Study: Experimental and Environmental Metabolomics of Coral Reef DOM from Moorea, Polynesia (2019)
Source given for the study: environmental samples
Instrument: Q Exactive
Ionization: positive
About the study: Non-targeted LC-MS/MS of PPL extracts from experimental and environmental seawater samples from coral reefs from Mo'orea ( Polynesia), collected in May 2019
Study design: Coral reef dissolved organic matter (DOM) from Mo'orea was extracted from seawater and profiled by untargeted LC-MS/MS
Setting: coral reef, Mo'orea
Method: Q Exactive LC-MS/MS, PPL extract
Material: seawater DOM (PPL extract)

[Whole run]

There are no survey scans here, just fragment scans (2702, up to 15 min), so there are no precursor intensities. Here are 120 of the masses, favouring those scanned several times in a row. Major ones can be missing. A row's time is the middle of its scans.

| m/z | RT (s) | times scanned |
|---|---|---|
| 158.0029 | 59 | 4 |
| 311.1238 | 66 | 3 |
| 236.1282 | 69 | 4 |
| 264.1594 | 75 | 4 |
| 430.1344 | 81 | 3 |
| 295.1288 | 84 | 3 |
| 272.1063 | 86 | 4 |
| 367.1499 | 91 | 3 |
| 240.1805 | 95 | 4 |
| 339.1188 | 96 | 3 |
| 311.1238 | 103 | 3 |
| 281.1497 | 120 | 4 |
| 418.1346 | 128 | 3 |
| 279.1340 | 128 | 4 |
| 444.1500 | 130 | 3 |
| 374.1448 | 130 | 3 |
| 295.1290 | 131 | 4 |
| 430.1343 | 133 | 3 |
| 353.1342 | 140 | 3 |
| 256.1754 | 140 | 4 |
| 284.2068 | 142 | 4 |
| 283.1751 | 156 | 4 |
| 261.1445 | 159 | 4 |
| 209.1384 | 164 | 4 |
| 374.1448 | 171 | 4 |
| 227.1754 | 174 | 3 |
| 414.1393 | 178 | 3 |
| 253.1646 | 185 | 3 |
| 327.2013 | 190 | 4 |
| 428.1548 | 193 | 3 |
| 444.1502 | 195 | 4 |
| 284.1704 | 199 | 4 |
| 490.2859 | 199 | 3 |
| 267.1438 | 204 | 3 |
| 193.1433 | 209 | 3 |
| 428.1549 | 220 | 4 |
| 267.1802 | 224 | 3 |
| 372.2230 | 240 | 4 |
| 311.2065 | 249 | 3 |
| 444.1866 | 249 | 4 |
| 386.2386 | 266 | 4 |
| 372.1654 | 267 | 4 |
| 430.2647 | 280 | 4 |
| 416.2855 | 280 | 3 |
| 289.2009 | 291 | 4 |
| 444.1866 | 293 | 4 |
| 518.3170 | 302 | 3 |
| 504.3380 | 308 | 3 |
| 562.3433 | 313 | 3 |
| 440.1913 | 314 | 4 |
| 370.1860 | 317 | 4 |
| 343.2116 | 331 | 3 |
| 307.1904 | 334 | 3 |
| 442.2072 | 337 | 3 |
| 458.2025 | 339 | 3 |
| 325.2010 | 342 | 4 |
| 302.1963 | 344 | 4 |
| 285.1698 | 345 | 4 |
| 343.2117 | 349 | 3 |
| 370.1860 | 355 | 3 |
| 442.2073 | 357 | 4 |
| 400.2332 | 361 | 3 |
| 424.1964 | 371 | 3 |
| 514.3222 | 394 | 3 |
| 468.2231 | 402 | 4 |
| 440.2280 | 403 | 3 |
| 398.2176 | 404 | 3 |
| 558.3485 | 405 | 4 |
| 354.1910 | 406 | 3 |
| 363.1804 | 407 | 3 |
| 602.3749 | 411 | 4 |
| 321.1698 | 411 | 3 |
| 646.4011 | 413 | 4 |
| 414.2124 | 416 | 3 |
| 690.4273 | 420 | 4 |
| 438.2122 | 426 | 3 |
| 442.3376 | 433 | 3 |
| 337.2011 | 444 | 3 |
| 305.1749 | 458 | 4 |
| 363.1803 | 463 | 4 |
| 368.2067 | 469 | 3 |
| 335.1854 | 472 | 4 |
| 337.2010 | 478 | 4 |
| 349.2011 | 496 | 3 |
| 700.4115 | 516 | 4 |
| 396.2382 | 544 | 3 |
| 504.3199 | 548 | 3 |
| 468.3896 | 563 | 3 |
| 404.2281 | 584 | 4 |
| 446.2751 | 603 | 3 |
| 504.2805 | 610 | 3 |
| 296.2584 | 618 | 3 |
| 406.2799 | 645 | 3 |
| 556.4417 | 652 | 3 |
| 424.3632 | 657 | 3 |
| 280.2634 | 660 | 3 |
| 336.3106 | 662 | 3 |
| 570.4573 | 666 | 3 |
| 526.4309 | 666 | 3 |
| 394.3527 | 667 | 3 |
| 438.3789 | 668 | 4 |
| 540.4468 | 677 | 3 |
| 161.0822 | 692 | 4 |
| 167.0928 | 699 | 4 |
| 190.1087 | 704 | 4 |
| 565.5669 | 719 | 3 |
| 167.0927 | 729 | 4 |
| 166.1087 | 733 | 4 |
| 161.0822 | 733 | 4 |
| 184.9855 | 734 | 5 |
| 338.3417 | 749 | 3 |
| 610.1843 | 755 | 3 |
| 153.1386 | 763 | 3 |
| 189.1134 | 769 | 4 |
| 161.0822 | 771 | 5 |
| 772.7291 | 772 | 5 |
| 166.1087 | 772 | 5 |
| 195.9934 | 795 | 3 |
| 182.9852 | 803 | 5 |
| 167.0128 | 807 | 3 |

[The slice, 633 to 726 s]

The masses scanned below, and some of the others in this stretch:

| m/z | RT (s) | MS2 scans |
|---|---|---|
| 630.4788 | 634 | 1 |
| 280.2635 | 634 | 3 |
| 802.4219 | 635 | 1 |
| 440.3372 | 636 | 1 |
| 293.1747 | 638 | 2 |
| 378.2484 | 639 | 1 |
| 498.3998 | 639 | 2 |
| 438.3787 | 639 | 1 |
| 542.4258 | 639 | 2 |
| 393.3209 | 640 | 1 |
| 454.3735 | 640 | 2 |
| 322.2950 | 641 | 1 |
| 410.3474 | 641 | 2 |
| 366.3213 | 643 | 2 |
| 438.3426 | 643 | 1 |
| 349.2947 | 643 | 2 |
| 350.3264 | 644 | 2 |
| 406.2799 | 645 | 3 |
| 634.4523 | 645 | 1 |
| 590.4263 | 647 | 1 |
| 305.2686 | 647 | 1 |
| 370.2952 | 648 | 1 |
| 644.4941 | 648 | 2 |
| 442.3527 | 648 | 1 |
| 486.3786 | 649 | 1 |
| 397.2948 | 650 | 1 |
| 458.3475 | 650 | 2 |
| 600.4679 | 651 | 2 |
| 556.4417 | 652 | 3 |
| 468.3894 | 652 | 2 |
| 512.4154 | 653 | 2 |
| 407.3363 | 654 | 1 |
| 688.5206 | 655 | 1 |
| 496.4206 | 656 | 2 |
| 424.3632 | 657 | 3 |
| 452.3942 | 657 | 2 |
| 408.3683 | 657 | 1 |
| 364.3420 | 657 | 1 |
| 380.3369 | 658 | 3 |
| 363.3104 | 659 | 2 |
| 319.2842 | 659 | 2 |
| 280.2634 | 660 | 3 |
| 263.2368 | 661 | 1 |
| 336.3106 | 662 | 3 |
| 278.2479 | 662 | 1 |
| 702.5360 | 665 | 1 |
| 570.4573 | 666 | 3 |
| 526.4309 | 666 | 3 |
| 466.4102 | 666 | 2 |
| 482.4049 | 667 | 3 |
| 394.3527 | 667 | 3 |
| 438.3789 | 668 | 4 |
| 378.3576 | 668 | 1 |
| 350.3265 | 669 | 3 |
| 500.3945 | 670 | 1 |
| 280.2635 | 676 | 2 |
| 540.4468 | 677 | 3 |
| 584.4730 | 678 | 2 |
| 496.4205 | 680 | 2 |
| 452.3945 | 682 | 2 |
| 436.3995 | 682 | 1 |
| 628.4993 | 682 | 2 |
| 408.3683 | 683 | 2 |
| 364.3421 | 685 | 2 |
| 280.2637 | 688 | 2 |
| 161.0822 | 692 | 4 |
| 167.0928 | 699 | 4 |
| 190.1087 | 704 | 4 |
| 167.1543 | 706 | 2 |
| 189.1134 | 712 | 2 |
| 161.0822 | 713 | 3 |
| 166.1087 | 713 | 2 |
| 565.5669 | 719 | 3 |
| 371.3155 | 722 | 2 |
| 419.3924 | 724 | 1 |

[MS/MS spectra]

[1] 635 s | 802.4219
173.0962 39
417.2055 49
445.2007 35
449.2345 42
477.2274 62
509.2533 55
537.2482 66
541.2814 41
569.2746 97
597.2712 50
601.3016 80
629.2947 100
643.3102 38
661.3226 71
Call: Unassigned.

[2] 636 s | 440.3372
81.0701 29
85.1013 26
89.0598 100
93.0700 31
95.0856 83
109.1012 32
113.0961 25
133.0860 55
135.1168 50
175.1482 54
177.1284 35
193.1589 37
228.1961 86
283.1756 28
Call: The ion is C25H46NO5+. Confidence 0.96.
Assigned peaks:
m/z 228.1961 C13H26NO2+
m/z 193.1589 C13H21O+
m/z 177.1284 C12H17O+
m/z 175.1482 C13H19+
m/z 135.1168 C10H15+
m/z 113.0961 C7H13O+
m/z 109.1012 C8H13+
m/z 95.0856 C7H11+
m/z 93.0700 C7H9+
m/z 85.1013 C6H13+
m/z 81.0701 C6H9+

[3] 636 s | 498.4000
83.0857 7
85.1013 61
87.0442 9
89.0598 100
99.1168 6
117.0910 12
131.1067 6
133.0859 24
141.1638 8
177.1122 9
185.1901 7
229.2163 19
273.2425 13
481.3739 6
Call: [M+NH4]+ of C25H52O8; a weak lead is CCCCCCCCCCCOCCOCCOCCOCCOCCOCCOCCO or something close to it. Confidence 0.51. Class: Organooxygen compounds.
Assigned peaks:
m/z 481.3739 C25H53O8+ (loss of NH3)
m/z 273.2425 C16H33O3+
m/z 229.2163 C14H29O2+
m/z 185.1901 C12H25O+
m/z 177.1122 C8H17O4+
m/z 141.1638 C10H21+
m/z 133.0859 C6H13O3+
m/z 131.1067 C7H15O2+
m/z 117.0910 C6H13O2+
m/z 99.1168 C7H15+
m/z 89.0598 C4H9O2+
m/z 87.0442 C4H7O2+
m/z 85.1013 C6H13+
m/z 83.0857 C6H11+

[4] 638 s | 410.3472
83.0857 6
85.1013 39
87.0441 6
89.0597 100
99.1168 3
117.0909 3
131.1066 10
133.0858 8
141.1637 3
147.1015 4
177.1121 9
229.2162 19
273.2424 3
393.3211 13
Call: [M+NH4]+ of C21H44O6; a weak lead is 2-[2-[2-[2-(2-undecoxyethoxy)ethoxy]ethoxy]ethoxy]ethanol, CCCCCCCCCCCOCCOCCOCCOCCOCCO or something close to it. Confidence 0.51. Class: Organooxygen compounds.
Assigned peaks:
m/z 393.3211 C21H45O6+ (loss of NH3)
m/z 131.1066 C7H15O2+
m/z 87.0441 C4H7O2+
m/z 85.1013 C6H13+
m/z 83.0857 C6H11+

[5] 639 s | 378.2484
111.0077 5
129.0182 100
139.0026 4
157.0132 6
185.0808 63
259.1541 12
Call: Putatively Tributyl citrate (C18H32O7, [M+NH4]+): CCCCOC(=O)CC(O)(CC(=O)OCCCC)C(=O)OCCCC.
Assigned peaks:
m/z 259.1541 C13H23O5+
m/z 185.0808 C9H13O4+
m/z 157.0132 C6H5O5+
m/z 129.0182 C5H5O4+
m/z 111.0077 C5H3O3+

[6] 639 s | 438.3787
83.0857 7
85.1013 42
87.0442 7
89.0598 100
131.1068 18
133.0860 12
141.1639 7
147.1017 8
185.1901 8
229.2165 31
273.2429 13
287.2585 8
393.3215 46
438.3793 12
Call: C23H52NO6+; most likely C23H48O6 as [M+NH4]+. No structure assigned. Confidence 0.99. Class: Organooxygen compounds.
Assigned peaks:
m/z 438.3793 precursor
m/z 393.3215 C21H45O6+ (loss of C2H7N)
m/z 229.2165 C14H29O2+
m/z 185.1901 C12H25O+
m/z 147.1017 C7H15O3+
m/z 141.1639 C10H21+
m/z 131.1068 C7H15O2+
m/z 87.0442 C4H7O2+
m/z 85.1013 C6H13+
m/z 83.0857 C6H11+

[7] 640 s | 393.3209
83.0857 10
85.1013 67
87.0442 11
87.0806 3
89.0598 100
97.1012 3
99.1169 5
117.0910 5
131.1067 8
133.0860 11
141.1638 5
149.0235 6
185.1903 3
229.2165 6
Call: Comes out with scan 4, and the two masses fit one molecule, C21H44O6, as [M+NH4]+ there and [M+H]+ here. The ion is then C21H45O6+.
Assigned peaks:
m/z 229.2165 C14H29O2+
m/z 141.1638 C10H21+
m/z 131.1067 C7H15O2+
m/z 117.0910 C6H13O2+
m/z 99.1169 C7H15+
m/z 87.0442 C4H7O2+
m/z 85.1013 C6H13+
m/z 83.0857 C6H11+

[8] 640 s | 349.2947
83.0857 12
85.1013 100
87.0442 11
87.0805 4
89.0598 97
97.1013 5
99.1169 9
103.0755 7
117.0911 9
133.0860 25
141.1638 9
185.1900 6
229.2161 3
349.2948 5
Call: The ion is C19H41O5+. Confidence 1.00.
Assigned peaks:
m/z 349.2948 precursor
m/z 185.1900 C12H25O+
m/z 141.1638 C10H21+
m/z 117.0911 C6H13O2+
m/z 103.0755 C5H11O2+
m/z 99.1169 C7H15+
m/z 97.1013 C7H13+
m/z 87.0442 C4H7O2+
m/z 85.1013 C6H13+
m/z 83.0857 C6H11+

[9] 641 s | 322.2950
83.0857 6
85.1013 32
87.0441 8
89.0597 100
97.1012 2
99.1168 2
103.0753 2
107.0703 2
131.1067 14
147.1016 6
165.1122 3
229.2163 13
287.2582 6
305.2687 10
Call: C17H40NO4+; most likely C17H36O4 as [M+NH4]+. No structure assigned. Confidence 0.99.
Ranked candidates for C17H36O4 [M+NH4]+:
CCCCCCCCCCOCCOCCOCC(C)O (in silico), p=0.16
other, p=0.84
Assigned peaks:
m/z 305.2687 C17H37O4+ (loss of NH3)
m/z 287.2582 C17H35O3+ (loss of H2O + NH3)
m/z 229.2163 C14H29O2+
m/z 147.1016 C7H15O3+
m/z 131.1067 C7H15O2+
m/z 87.0441 C4H7O2+
m/z 85.1013 C6H13+
m/z 83.0857 C6H11+

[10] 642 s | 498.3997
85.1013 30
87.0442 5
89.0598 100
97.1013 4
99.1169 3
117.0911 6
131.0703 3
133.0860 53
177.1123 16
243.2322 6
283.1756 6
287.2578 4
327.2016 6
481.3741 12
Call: C25H56NO8+; most likely C25H52O8 as [M+NH4]+. No structure assigned. Confidence 0.99.
Ranked candidates for C25H52O8 [M+NH4]+:
CCCCCCCCCCCOCCOCCOCCOCCOCCOCCOCCO, p=0.54
other, p=0.46
Assigned peaks:
m/z 481.3741 C25H53O8+ (loss of NH3)
m/z 327.2016 C14H31O8+
m/z 283.1756 C12H27O7+
m/z 243.2322 C15H31O2+
m/z 177.1123 C8H17O4+
m/z 133.0860 C6H13O3+
m/z 117.0911 C6H13O2+
m/z 89.0598 C4H9O2+
m/z 87.0442 C4H7O2+
m/z 85.1013 C6H13+

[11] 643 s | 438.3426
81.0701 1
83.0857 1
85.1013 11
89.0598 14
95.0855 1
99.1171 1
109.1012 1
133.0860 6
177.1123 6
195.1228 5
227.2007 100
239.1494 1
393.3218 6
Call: C22H48NO7+; most likely C22H44O7 as [M+NH4]+. No structure assigned. Confidence 0.98.
Assigned peaks:
m/z 393.3218 C21H45O6+ (loss of CH3NO)
m/z 227.2007 C14H27O2+
m/z 195.1228 C8H19O5+
m/z 177.1123 C8H17O4+
m/z 133.0860 C6H13O3+
m/z 89.0598 C4H9O2+
m/z 85.1013 C6H13+

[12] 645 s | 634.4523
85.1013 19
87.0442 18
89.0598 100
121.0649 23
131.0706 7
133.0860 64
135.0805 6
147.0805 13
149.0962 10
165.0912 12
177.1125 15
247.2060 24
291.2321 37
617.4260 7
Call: The ion is C33H64NO10+. Confidence 1.00.
Assigned peaks:
m/z 617.4260 C33H61O10+ (loss of NH3)
m/z 291.2321 C19H31O2+
m/z 247.2060 C17H27O+
m/z 177.1125 C8H17O4+
m/z 165.0912 C10H13O2+
m/z 149.0962 C10H13O+
m/z 147.0805 C10H11O+
m/z 135.0805 C9H11O+
m/z 133.0860 C6H13O3+
m/z 131.0706 C6H11O3+
m/z 121.0649 C8H9O+
m/z 89.0598 C4H9O2+
m/z 87.0442 C4H7O2+
m/z 85.1013 C6H13+

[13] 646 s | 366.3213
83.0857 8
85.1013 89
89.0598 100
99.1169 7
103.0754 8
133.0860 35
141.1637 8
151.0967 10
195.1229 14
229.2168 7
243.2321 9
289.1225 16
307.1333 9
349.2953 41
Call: C19H44NO5+; most likely C19H40O5 as [M+NH4]+. No structure assigned. Confidence 0.99.
Assigned peaks:
m/z 349.2953 C19H41O5+ (loss of NH3)
m/z 195.1229 C8H19O5+
m/z 151.0967 C6H15O4+
m/z 141.1637 C10H21+
m/z 103.0754 C5H11O2+
m/z 99.1169 C7H15+
m/z 85.1013 C6H13+
m/z 83.0857 C6H11+

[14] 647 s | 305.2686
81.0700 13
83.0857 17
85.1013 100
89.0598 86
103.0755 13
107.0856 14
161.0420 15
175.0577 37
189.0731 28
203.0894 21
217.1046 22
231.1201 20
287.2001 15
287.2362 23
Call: C17H37O4+; most likely C17H36O4 as [M+H]+. No structure assigned. Confidence 0.95.
Assigned peaks:
m/z 107.0856 C8H11+
m/z 103.0755 C5H11O2+
m/z 85.1013 C6H13+
m/z 83.0857 C6H11+
m/z 81.0700 C6H9+

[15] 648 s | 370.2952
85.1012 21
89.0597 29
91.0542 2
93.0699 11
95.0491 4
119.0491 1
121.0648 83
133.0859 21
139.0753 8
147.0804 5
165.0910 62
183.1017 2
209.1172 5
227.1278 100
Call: C21H40NO4+; most likely C21H36O4 as [M+NH4]+. No structure assigned. Confidence 0.99.
Ranked candidates for C21H36O4 [M+NH4]+:
CCCCCCC(C)(C)c1ccc(OCCOCCOCCO)cc1, p=0.29
other, p=0.71
Assigned peaks:
m/z 227.1278 C12H19O4+
m/z 165.0910 C10H13O2+
m/z 147.0804 C10H11O+
m/z 139.0753 C8H11O2+
m/z 121.0648 C8H9O+
m/z 95.0491 C6H7O+
m/z 93.0699 C7H9+
m/z 85.1012 C6H13+

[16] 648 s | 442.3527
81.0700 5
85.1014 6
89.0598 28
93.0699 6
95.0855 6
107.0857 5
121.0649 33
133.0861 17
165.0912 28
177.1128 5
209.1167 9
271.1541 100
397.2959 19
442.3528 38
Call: The ion is C25H48NO5+. Confidence 0.99.
Assigned peaks:
m/z 442.3528 precursor
m/z 397.2959 C23H41O5+ (loss of C2H7N)
m/z 271.1541 C14H23O5+
m/z 209.1167 C12H17O3+
m/z 165.0912 C10H13O2+
m/z 121.0649 C8H9O+
m/z 107.0857 C8H11+
m/z 95.0855 C7H11+
m/z 93.0699 C7H9+
m/z 85.1014 C6H13+
m/z 81.0700 C6H9+

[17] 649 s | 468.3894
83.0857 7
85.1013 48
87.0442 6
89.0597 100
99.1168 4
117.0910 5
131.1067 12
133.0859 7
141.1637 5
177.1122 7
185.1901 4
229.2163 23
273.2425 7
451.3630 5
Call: C24H54NO7+; most likely C24H50O7 as [M+NH4]+. No structure assigned. Confidence 0.99.
Assigned peaks:
m/z 451.3630 C24H51O7+ (loss of NH3)
m/z 229.2163 C14H29O2+
m/z 185.1901 C12H25O+
m/z 141.1637 C10H21+
m/z 131.1067 C7H15O2+
m/z 117.0910 C6H13O2+
m/z 99.1168 C7H15+
m/z 87.0442 C4H7O2+
m/z 85.1013 C6H13+
m/z 83.0857 C6H11+

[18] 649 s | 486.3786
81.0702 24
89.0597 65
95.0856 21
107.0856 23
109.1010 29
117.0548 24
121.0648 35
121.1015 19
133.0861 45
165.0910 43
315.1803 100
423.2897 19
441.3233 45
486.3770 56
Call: C27H52NO6+; most likely C27H48O6 as [M+NH4]+. No structure assigned. Confidence 0.91.
Assigned peaks:
m/z 486.3770 precursor
m/z 315.1803 C16H27O6+
m/z 165.0910 C10H13O2+
m/z 121.1015 C9H13+
m/z 121.0648 C8H9O+
m/z 117.0548 C5H9O3+
m/z 109.1010 C8H13+
m/z 107.0856 C8H11+
m/z 95.0856 C7H11+
m/z 81.0702 C6H9+

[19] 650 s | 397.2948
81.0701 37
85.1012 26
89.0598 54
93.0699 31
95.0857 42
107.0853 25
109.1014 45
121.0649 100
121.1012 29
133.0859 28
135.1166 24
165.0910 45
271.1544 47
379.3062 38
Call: The ion is C23H41O5+. Another ion of the same compound would help confirm this. Confidence 0.90.
Assigned peaks:
m/z 271.1544 C14H23O5+
m/z 165.0910 C10H13O2+
m/z 135.1166 C10H15+
m/z 121.1012 C9H13+
m/z 121.0649 C8H9O+
m/z 109.1014 C8H13+
m/z 107.0853 C8H11+
m/z 95.0857 C7H11+
m/z 93.0699 C7H9+
m/z 85.1012 C6H13+
m/z 81.0701 C6H9+

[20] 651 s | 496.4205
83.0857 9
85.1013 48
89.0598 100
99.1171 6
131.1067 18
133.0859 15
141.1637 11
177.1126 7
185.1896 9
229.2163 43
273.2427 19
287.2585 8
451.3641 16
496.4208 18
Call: C26H58NO7+; most likely C26H54O7 as [M+NH4]+. No structure assigned. Confidence 0.96.
Assigned peaks:
m/z 496.4208 precursor
m/z 451.3641 C24H51O7+ (loss of C2H7N)
m/z 229.2163 C14H29O2+
m/z 185.1896 C12H25O+
m/z 141.1637 C10H21+
m/z 131.1067 C7H15O2+
m/z 99.1171 C7H15+
m/z 85.1013 C6H13+
m/z 83.0857 C6H11+

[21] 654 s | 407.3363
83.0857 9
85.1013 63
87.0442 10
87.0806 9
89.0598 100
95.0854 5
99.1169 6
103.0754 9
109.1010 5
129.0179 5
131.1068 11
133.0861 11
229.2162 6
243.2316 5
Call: C22H47O6+; most likely C22H46O6 as [M+H]+. No structure assigned. Confidence 0.97.
Assigned peaks:
m/z 243.2316 C15H31O2+
m/z 229.2162 C14H29O2+
m/z 131.1068 C7H15O2+
m/z 109.1010 C8H13+
m/z 103.0754 C5H11O2+
m/z 99.1169 C7H15+
m/z 95.0854 C7H11+
m/z 87.0806 C5H11O+
m/z 87.0442 C4H7O2+
m/z 85.1013 C6H13+
m/z 83.0857 C6H11+

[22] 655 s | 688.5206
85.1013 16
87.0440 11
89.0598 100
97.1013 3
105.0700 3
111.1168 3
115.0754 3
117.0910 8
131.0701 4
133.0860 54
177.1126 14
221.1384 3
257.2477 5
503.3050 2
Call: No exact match. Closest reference: Polidocanol, CCCCCCCCCCCCOCCOCCOCCOCCOCCOCCOCCOCCOCCO ([M+NH4]+ 600.4681), shifted by +88.0524 (+C4H8O2). Formula C34H70O12, [M+NH4]+. Treat the relationship as a lead only.
Assigned peaks:
m/z 503.3050 C22H47O12+
m/z 257.2477 C16H33O2+
m/z 221.1384 C10H21O5+
m/z 177.1126 C8H17O4+
m/z 133.0860 C6H13O3+
m/z 131.0701 C6H11O3+
m/z 117.0910 C6H13O2+
m/z 111.1168 C8H15+
m/z 97.1013 C7H13+
m/z 89.0598 C4H9O2+
m/z 87.0440 C4H7O2+
m/z 85.1013 C6H13+

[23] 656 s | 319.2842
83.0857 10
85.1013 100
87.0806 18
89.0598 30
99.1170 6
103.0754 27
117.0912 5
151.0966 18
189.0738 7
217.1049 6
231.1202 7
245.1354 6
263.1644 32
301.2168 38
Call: C18H39O4+; most likely C18H38O4 as [M+H]+. No structure assigned. Confidence 0.96.
Assigned peaks:
m/z 151.0966 C6H15O4+
m/z 117.0912 C6H13O2+
m/z 103.0754 C5H11O2+
m/z 99.1170 C7H15+
m/z 87.0806 C5H11O+
m/z 85.1013 C6H13+
m/z 83.0857 C6H11+

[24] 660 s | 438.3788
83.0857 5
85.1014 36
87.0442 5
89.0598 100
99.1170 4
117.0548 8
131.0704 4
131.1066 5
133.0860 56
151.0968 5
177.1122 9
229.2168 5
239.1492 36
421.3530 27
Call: C23H52NO6+; most likely C23H48O6 as [M+NH4]+. No structure assigned. Confidence 0.97.
Assigned peaks:
m/z 421.3530 C23H49O6+ (loss of NH3)
m/z 239.1492 C10H23O6+
m/z 229.2168 C14H29O2+
m/z 151.0968 C6H15O4+
m/z 131.1066 C7H15O2+
m/z 117.0548 C5H9O3+
m/z 87.0442 C4H7O2+
m/z 85.1014 C6H13+
m/z 83.0857 C6H11+

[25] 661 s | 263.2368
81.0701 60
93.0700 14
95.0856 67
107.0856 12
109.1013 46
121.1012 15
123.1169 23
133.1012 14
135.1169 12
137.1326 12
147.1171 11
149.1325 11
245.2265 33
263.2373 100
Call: The ion is C18H31O+. Confidence 1.00.
Assigned peaks:
m/z 263.2373 precursor
m/z 245.2265 C18H29+ (loss of H2O)
m/z 149.1325 C11H17+
m/z 147.1171 C11H15+
m/z 137.1326 C10H17+
m/z 135.1169 C10H15+
m/z 133.1012 C10H13+
m/z 123.1169 C9H15+
m/z 121.1012 C9H13+
m/z 109.1013 C8H13+
m/z 107.0856 C8H11+
m/z 95.0856 C7H11+
m/z 93.0700 C7H9+
m/z 81.0701 C6H9+

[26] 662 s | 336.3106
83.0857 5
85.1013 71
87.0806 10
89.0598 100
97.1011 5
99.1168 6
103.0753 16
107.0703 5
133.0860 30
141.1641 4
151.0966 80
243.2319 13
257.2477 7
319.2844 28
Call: Appears at about the same time as scan 23, and together they fit one molecule, C18H38O4, as [M+H]+ there and [M+NH4]+ here. Likely Triethylene Glycol Monododecyl Ether, CCCCCCCCCCCCOCCOCCOCCO or a close isomer (C18H38O4, [M+NH4]+). Confidence 0.71.
Assigned peaks:
m/z 319.2844 C18H39O4+ (loss of NH3)
m/z 257.2477 C16H33O2+
m/z 243.2319 C15H31O2+
m/z 151.0966 C6H15O4+
m/z 141.1641 C10H21+
m/z 107.0703 C4H11O3+
m/z 103.0753 C5H11O2+
m/z 99.1168 C7H15+
m/z 97.1011 C7H13+
m/z 87.0806 C5H11O+
m/z 85.1013 C6H13+
m/z 83.0857 C6H11+

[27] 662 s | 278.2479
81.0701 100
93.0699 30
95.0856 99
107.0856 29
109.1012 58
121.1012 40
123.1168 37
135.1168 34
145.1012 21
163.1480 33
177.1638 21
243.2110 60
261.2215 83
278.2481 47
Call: The ion is C18H32NO+. Confidence 0.96.
Assigned peaks:
m/z 278.2481 precursor
m/z 261.2215 C18H29O+ (loss of NH3)
m/z 243.2110 C18H27+ (loss of H2O + NH3)
m/z 177.1638 C13H21+
m/z 163.1480 C12H19+
m/z 145.1012 C11H13+
m/z 135.1168 C10H15+
m/z 123.1168 C9H15+
m/z 121.1012 C9H13+
m/z 109.1012 C8H13+
m/z 107.0856 C8H11+
m/z 95.0856 C7H11+
m/z 93.0699 C7H9+
m/z 81.0701 C6H9+

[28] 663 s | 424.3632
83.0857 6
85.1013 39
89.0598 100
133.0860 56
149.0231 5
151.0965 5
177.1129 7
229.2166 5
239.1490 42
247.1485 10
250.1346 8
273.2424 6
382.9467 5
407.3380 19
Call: Appears at about the same time as scan 21, and together they fit one molecule, C22H46O6, as [M+H]+ there and [M+NH4]+ here. Likely Laureth-5, CCCCCCCCCCCCOCCOCCOCCOCCOCCO or a close isomer (C22H46O6, [M+NH4]+). Confidence 0.79.
Assigned peaks:
m/z 407.3380 C22H47O6+ (loss of NH3)
m/z 239.1490 C10H23O6+
m/z 229.2166 C14H29O2+
m/z 151.0965 C6H15O4+
m/z 85.1013 C6H13+
m/z 83.0857 C6H11+

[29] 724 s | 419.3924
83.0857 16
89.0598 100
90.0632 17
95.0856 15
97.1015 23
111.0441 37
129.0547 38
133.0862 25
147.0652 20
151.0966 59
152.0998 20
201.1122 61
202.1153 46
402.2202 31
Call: C24H52NO4+; most likely C24H48O4 as [M+NH4]+. No structure assigned. Confidence 0.83. Class: Organooxygen compounds. The selected precursor is its M+1 isotope peak.

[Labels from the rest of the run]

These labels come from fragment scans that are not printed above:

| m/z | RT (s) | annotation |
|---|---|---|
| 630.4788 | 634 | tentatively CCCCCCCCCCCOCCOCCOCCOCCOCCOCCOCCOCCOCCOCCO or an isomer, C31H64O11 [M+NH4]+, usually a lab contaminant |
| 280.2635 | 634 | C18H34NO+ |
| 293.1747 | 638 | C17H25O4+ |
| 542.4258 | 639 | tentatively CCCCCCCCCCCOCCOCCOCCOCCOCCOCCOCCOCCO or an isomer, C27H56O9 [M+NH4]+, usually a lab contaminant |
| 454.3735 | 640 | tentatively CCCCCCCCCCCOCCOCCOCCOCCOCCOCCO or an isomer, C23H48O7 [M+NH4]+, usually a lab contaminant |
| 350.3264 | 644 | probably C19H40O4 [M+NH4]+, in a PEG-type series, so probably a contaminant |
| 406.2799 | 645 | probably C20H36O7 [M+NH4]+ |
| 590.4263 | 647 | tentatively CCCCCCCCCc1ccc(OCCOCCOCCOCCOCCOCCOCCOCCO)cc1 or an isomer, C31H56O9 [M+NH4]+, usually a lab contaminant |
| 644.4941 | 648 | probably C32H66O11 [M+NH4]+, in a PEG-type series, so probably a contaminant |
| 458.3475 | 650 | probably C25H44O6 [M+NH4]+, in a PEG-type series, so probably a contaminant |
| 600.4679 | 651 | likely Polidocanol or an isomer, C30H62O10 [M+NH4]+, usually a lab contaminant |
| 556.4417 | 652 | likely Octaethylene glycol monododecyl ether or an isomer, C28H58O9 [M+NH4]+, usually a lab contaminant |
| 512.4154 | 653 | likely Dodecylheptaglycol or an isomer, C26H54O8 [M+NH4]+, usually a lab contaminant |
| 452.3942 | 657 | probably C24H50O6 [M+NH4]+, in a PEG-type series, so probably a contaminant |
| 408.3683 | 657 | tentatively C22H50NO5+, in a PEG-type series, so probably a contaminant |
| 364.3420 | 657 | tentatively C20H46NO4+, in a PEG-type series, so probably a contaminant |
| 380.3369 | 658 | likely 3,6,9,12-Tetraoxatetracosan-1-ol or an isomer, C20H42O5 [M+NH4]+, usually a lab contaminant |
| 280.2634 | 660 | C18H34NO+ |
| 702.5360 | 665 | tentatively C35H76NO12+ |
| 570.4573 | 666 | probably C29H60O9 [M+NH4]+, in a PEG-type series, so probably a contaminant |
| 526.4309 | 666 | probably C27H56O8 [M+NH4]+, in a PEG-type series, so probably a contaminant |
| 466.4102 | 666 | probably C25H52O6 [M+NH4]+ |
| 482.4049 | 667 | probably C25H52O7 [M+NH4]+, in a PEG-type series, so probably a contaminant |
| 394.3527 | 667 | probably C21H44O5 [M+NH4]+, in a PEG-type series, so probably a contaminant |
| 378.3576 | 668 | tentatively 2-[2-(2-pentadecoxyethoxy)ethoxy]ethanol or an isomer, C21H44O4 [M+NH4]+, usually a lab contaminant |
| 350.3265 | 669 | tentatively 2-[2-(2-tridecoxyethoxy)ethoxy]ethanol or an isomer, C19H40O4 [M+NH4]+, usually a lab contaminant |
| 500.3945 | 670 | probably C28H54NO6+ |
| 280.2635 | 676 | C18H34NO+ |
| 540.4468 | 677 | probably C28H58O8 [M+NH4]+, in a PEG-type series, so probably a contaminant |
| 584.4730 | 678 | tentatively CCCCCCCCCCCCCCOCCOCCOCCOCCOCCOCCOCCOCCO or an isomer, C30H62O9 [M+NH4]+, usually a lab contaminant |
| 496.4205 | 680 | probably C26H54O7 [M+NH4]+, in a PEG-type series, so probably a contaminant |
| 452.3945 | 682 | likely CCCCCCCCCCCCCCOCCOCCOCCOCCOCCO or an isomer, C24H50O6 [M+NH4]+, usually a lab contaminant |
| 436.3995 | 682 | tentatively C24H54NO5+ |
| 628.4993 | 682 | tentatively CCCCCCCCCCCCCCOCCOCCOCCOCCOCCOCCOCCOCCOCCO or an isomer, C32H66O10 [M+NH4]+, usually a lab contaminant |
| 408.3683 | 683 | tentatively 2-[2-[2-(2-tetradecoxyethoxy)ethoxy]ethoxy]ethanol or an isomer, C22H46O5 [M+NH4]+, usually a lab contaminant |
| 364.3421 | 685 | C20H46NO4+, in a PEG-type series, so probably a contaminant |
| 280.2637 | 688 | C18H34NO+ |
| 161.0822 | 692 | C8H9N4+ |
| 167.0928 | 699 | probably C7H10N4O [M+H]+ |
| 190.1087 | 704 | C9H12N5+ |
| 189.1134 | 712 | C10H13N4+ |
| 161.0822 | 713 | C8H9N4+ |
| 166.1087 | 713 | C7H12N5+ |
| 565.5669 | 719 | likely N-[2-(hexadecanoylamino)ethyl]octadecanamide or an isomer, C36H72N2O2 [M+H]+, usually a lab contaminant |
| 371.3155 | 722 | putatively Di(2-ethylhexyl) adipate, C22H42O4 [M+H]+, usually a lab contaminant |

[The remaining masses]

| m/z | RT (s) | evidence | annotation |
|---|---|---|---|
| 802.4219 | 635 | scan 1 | unknown |
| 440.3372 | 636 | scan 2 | C25H46NO5+ |
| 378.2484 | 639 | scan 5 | putatively Tributyl citrate, C18H32O7 [M+NH4]+, usually a lab contaminant |
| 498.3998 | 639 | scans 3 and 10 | tentatively CCCCCCCCCCCOCCOCCOCCOCCOCCOCCOCCO or an isomer, C25H52O8 [M+NH4]+, usually a lab contaminant |
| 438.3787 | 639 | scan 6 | probably C23H48O6 [M+NH4]+, in a PEG-type series, so probably a contaminant |
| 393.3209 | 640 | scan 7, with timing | probably [M+H]+ of the molecule that gives 410.3474 (C21H44O6), usually a lab contaminant |
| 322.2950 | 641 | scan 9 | probably C17H36O4 [M+NH4]+, in a PEG-type series, so probably a contaminant |
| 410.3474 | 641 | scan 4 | tentatively 2-[2-[2-[2-(2-undecoxyethoxy)ethoxy]ethoxy]ethoxy]ethanol or an isomer, C21H44O6 [M+NH4]+, usually a lab contaminant |
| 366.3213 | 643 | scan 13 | probably C19H40O5 [M+NH4]+, in a PEG-type series, so probably a contaminant |
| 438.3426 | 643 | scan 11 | probably C22H44O7 [M+NH4]+ |
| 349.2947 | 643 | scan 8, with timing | probably [M+H]+ of the molecule that gives 366.3213 (C19H40O5), in a PEG-type series, so probably a contaminant |
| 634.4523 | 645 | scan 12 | C33H64NO10+, in a PEG-type series, so probably a contaminant |
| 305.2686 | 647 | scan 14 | probably C17H36O4 [M+H]+ |
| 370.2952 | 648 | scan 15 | probably C21H36O4 [M+NH4]+, in a PEG-type series, so probably a contaminant |
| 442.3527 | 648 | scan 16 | C25H48NO5+ |
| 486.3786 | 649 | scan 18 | probably C27H48O6 [M+NH4]+ |
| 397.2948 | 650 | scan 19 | probably C23H41O5+ |
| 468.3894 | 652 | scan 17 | probably C24H50O7 [M+NH4]+, in a PEG-type series, so probably a contaminant |
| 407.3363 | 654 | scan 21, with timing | probably [M+H]+ of the molecule that gives 424.3632 (likely Laureth-5 or an isomer), usually a lab contaminant |
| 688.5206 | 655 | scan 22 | probably C34H70O12 [M+NH4]+, in a PEG-type series, so probably a contaminant |
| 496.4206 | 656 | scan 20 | probably C26H54O7 [M+NH4]+, in a PEG-type series, so probably a contaminant |
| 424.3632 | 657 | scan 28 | likely Laureth-5 or an isomer, C22H46O6 [M+NH4]+, usually a lab contaminant |
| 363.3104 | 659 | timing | probably [M+H]+ of the molecule that gives 380.3369 (likely 3,6,9,12-Tetraoxatetracosan-1-ol or an isomer), usually a lab contaminant |
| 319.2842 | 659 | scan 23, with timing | probably [M+H]+ of the molecule that gives 336.3106 (likely Triethylene Glycol Monododecyl Ether or an isomer), usually a lab contaminant |
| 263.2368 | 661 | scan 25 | C18H31O+ |
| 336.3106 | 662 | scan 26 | likely Triethylene Glycol Monododecyl Ether or an isomer, C18H38O4 [M+NH4]+, usually a lab contaminant |
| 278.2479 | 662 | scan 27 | C18H32NO+ |
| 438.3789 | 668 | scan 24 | probably C23H48O6 [M+NH4]+, in a PEG-type series, so probably a contaminant |
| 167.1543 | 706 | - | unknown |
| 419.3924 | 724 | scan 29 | perhaps an isotope peak of C24H52NO4+ |

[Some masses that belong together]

- At 641 s, 2 masses probably come from one molecule, tentatively 2-[2-[2-[2-(2-undecoxyethoxy)ethoxy]ethoxy]ethoxy]ethanol or an isomer (C21H44O6), usually a lab contaminant: 410.3474 [M+NH4]+ and 393.3209 [M+H]+.
- At 643 s, 2 masses probably come from one molecule, C19H40O5, in a PEG-type series, so probably a contaminant: 366.3213 [M+NH4]+ and 349.2947 [M+H]+.
- At 657 s, 2 masses probably come from one molecule, likely Laureth-5 or an isomer (C22H46O6), usually a lab contaminant: 424.3632 [M+NH4]+ and 407.3363 [M+H]+.
- At 658 s, 2 masses probably come from one molecule, likely 3,6,9,12-Tetraoxatetracosan-1-ol or an isomer (C20H42O5), usually a lab contaminant: 380.3369 [M+NH4]+ and 363.3104 [M+H]+.
- At 662 s, 2 masses probably come from one molecule, likely Triethylene Glycol Monododecyl Ether or an isomer (C18H38O4), usually a lab contaminant: 336.3106 [M+NH4]+ and 319.2842 [M+H]+.